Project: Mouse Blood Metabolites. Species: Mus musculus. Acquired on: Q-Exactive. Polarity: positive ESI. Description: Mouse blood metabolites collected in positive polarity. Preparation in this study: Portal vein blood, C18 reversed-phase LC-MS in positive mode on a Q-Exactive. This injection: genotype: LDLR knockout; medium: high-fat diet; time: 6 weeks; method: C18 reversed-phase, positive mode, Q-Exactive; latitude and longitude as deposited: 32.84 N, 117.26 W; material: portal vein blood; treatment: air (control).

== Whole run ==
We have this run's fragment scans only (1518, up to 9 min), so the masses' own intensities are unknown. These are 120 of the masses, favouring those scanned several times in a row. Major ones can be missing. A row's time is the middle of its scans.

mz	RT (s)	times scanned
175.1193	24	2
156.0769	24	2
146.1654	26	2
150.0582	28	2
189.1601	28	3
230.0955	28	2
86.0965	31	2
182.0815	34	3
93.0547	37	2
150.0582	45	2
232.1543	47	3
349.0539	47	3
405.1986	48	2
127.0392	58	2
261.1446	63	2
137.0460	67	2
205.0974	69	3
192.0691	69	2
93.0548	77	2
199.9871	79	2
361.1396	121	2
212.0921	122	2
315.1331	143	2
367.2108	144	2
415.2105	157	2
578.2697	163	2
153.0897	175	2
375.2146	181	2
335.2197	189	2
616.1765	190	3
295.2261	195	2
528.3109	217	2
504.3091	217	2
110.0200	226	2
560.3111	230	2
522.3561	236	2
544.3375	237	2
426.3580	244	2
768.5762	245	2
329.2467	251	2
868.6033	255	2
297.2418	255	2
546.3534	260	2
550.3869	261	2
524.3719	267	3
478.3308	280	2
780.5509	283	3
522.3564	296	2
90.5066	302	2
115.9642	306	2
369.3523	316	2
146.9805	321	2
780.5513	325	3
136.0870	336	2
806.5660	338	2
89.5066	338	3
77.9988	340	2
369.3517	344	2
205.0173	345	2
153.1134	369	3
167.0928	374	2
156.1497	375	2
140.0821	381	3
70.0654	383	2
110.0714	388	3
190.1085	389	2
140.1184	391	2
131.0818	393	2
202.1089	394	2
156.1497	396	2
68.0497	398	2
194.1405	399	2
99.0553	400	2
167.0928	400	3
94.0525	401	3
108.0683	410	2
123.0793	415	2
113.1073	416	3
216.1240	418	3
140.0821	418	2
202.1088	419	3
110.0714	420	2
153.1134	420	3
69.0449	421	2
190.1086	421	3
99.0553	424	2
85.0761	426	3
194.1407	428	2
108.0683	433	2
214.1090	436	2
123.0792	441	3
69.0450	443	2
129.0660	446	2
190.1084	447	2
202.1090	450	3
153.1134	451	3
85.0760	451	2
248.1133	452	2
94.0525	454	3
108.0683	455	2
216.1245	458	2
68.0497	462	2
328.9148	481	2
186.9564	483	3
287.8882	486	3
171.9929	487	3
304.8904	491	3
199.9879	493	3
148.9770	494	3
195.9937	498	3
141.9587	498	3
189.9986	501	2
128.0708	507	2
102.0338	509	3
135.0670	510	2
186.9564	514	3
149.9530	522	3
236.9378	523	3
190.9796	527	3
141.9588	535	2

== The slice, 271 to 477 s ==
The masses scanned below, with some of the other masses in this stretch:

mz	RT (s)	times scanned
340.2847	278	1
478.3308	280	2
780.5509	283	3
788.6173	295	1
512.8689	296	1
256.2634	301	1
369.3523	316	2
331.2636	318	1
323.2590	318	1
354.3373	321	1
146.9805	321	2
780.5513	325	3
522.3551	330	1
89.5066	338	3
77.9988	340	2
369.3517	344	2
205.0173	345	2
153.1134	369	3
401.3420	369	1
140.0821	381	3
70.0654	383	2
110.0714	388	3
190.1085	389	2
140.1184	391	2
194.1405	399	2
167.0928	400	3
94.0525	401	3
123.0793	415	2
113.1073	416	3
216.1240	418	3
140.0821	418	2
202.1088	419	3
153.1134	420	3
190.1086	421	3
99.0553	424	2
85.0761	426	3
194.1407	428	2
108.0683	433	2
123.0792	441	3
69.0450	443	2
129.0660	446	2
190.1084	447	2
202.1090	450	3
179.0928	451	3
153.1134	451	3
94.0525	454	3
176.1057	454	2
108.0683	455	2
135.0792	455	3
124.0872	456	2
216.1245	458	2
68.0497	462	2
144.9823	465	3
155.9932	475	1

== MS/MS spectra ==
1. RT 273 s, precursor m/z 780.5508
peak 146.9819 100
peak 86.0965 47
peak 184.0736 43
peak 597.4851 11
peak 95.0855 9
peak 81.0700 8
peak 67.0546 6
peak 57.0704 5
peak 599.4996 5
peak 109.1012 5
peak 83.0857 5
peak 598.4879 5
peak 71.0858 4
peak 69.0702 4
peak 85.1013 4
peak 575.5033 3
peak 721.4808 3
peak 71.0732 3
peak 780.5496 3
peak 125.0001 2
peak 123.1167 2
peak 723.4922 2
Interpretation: Fragments: 146.9819 C2H5NaO4P+, 95.0855 C7H11+, 86.0965 C5H12N+, 81.0700 C6H9+. Likely formula C42H80NO8P ([M+Na]+, ion C42H80NNaO8P+). (p = 0.95)

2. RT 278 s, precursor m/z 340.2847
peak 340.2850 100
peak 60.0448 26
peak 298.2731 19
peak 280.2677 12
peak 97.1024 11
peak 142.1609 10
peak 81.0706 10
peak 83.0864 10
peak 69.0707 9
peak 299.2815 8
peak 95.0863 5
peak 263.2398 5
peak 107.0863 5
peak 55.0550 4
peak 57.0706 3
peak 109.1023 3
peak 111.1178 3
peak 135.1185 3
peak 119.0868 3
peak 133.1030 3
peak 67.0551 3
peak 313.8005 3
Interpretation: Peaks explained: 298.2731 C18H36NO2+, 97.1024 C7H13+, 60.0448 C2H6NO+. The ion is C20H38NO3+. (p = 1.00)

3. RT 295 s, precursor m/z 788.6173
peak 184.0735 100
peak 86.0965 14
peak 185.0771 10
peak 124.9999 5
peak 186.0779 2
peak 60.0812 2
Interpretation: PC 36:1, C44H86NO8P, [M+H]+; phosphatidylcholine by its class-specific fragments.

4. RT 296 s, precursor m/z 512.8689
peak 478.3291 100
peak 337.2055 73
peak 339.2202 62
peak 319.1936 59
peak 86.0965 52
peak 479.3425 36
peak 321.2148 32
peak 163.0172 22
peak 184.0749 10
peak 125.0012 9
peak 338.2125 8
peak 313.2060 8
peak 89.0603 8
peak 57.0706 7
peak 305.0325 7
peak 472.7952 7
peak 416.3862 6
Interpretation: Small ions: 89.0603 C4H9O2+, 86.0965 C5H12N+, 57.0706 C4H9+.

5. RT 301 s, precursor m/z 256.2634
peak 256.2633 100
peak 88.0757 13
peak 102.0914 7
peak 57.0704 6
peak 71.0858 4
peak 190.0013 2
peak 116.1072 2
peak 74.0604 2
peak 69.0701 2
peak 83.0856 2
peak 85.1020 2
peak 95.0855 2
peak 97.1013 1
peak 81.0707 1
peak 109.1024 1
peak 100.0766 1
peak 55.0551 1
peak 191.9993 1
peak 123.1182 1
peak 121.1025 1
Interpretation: Assigned ions: 102.0914 C5H12NO+, 88.0757 C4H10NO+, 71.0858 C5H11+, 57.0704 C4H9+. [M+H]+ of Palmitamide (C16H33NO); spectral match. CCCCCCCCCCCCCCCC(N)=O In shorthand, FA 16:0 amide. Branching and double-bond position are not determined by this spectrum.

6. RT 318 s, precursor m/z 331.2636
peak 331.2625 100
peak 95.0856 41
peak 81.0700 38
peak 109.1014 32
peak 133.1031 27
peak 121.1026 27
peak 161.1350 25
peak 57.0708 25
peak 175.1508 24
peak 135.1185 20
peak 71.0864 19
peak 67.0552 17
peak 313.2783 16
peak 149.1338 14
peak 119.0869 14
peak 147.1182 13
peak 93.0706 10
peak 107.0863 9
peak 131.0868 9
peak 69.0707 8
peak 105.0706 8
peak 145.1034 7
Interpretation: Assigned product ions: 109.1014 C8H13+, 95.0856 C7H11+, 81.0700 C6H9+, 71.0864 C5H11+, 67.0552 C5H7+, 57.0708 C4H9+. A weak lead: FA 22:4;O, C22H36O3, [M+H-H2O]+. (p = 0.81)

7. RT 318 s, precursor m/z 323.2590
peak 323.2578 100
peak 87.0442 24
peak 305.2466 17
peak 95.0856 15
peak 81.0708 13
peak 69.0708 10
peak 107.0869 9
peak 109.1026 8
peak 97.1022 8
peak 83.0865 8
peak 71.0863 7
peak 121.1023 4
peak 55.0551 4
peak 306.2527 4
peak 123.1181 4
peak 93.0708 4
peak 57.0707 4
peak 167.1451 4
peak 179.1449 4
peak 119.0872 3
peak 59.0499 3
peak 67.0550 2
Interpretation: Peaks explained: 305.2466 C20H33O2+, 87.0442 C4H7O2+. The ion is C20H35O3+. (p = 1.00)

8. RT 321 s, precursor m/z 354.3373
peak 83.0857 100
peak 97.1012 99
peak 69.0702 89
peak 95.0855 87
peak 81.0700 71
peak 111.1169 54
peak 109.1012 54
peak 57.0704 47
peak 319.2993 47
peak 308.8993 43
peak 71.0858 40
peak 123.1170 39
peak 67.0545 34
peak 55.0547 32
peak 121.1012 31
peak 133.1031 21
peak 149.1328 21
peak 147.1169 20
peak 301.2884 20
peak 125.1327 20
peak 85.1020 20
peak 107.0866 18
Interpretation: Fragment formulas: 111.1169 C8H15+, 97.1012 C7H13+, 95.0855 C7H11+, 83.0857 C6H11+, 81.0700 C6H9+, 69.0702 C5H9+. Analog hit: FA 22:1 amide | [M+H]+ | delta +15.9949 | +O. (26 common, 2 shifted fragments) Formula C22H43NO2, [M+H]+. The link is tentative.

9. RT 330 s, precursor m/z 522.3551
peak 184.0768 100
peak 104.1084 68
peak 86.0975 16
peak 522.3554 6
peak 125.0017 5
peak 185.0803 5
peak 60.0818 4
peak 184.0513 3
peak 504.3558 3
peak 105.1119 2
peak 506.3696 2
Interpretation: Lipid LPC 18:1 (C26H52NO7P, [M+H]+), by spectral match. Double-bond position and branching are not determined.

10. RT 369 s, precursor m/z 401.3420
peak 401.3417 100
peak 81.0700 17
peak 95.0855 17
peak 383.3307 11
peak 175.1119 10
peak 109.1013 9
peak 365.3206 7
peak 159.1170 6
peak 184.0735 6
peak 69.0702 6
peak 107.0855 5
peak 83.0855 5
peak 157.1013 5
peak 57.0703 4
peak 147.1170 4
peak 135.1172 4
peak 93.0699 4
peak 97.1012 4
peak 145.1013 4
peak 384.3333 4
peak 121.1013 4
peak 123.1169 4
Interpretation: Fragments: 95.0855 C7H11+, 81.0700 C6H9+. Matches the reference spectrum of 7-Oxocholesterol. Formula C27H44O2, ion [M+H]+, structure CC(C)CCCC(C)C1CCC2C3C(=O)C=C4CC(O)CCC4(C)C3CCC12C.

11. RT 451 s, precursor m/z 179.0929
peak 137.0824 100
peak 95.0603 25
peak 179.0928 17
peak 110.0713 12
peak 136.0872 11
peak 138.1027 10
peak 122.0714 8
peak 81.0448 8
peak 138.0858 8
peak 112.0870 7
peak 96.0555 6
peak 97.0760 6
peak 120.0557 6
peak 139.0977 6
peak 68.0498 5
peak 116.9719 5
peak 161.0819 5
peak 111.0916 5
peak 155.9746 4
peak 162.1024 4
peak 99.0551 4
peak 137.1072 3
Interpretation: Peaks explained: 137.0824 C6H9N4+, 110.0713 C5H8N3+, 95.0603 C5H7N2+. Likely formula C8H10N4O ([M+H]+, ion C8H11N4O+). (p = 0.85)

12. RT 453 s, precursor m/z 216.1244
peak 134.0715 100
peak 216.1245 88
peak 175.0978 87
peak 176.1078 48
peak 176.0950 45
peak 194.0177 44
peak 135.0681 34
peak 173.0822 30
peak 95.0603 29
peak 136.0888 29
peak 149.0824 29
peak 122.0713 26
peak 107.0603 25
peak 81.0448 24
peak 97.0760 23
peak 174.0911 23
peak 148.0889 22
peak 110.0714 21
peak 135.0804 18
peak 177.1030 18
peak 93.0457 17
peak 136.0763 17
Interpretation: The ion is C11H14N5+. A better scan would help confirm this. (p = 0.98)

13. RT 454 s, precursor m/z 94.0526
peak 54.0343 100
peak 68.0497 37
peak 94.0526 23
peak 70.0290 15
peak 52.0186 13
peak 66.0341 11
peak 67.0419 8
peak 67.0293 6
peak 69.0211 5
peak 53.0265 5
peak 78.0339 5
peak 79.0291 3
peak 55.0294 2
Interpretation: Small ions: 67.0293 C3H3N2+, 66.0341 C4H4N+, 54.0343 C3H4N+, 52.0186 C3H2N+.

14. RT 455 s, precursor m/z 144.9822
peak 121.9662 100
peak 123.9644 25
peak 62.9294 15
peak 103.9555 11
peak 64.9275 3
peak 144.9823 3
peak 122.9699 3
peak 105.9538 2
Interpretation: Likely inorganic or metal-containing ion. (p = 0.80)

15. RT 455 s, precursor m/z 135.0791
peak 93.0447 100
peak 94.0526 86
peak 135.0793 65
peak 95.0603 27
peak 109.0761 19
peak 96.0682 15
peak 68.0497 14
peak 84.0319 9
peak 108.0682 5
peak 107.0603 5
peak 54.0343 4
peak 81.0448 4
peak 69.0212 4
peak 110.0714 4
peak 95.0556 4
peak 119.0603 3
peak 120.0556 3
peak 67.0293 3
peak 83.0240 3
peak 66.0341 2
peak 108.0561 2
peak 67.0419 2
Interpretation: Small ions: 95.0603 C5H7N2+, 93.0447 C5H5N2+, 68.0497 C4H6N+.

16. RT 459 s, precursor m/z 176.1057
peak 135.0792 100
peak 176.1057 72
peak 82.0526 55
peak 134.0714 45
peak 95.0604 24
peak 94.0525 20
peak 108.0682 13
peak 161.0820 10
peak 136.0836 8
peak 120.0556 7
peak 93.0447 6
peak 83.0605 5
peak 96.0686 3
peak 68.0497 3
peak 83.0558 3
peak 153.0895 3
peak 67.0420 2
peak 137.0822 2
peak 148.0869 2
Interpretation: Best ion formula, uncertain: C11H14NO+. This spectrum alone may not be enough to confirm it.

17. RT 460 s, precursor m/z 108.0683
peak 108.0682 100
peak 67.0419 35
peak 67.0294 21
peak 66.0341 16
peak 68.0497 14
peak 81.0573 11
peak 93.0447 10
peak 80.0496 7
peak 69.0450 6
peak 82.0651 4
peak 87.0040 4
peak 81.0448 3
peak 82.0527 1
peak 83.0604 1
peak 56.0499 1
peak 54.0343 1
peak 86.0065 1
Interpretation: Mass differences fit HCN to 81.0573. Small ions: 93.0447 C5H5N2+, 80.0496 C5H6N+, 68.0497 C4H6N+, 67.0294 C3H3N2+, 66.0341 C4H4N+.

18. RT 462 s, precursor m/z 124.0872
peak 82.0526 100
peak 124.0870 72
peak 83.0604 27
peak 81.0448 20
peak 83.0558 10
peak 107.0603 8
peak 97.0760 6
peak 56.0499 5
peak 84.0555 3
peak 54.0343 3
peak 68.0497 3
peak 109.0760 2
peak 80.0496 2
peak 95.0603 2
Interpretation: Fragments: 107.0603 C6H7N2+, 97.0760 C5H9N2+, 83.0604 C4H7N2+, 81.0448 C4H5N2+. Likely formula C6H9N3 ([M+H]+, ion C6H10N3+). (p = 0.84)

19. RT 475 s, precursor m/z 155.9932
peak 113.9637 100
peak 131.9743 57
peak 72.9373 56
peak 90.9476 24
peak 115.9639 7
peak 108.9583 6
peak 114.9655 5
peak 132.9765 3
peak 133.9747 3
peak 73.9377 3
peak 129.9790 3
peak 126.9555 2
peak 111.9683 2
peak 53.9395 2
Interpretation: Likely inorganic or metal-containing ion. (p = 0.80)

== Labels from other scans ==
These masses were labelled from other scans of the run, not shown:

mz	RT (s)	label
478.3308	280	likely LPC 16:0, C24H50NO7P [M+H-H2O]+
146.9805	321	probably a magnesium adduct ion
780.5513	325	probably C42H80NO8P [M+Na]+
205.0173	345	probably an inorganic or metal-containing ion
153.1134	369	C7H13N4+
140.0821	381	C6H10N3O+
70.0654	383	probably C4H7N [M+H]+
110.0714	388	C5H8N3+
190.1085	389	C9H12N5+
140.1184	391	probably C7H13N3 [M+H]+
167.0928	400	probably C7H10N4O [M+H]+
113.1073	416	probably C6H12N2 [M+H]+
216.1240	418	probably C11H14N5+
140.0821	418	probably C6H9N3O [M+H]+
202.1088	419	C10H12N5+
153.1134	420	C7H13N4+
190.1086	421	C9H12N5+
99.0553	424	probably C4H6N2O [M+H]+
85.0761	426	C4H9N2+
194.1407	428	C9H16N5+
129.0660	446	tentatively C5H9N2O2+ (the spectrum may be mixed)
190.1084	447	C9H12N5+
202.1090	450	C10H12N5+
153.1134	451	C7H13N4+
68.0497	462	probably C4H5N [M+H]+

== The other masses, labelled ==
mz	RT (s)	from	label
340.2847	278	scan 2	C20H38NO3+
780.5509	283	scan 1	probably C42H80NO8P [M+Na]+
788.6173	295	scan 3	PC 36:1, C44H86NO8P [M+H]+
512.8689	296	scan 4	no label
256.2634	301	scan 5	putatively Palmitamide or an isomer, C16H33NO [M+H]+, usually a lab contaminant
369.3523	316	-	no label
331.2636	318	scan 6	tentatively FA 22:4;O, C22H36O3 [M+H-H2O]+
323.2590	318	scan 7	C20H35O3+
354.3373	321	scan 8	probably C22H43NO2 [M+H]+
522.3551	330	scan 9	putatively LPC 18:1, C26H52NO7P [M+H]+
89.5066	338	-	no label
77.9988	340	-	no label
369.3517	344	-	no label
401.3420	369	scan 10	putatively 7-Oxocholesterol, C27H44O2 [M+H]+
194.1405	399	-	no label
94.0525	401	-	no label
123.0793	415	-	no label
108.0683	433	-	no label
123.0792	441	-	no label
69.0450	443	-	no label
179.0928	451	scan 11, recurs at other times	probably C8H10N4O [M+H]+ (perhaps background, or a peak's tail)
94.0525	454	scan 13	no label
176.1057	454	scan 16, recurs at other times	tentatively C11H14NO+ (perhaps background, or a peak's tail)
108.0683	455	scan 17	no label
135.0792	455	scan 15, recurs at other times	no label (perhaps background, or a peak's tail)
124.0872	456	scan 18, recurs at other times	probably C6H9N3 [M+H]+ (perhaps background, or a peak's tail)
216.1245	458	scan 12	probably C11H14N5+
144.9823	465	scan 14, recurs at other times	probably an inorganic or metal-containing ion (perhaps background, or a peak's tail)
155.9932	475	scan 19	probably an inorganic or metal-containing ion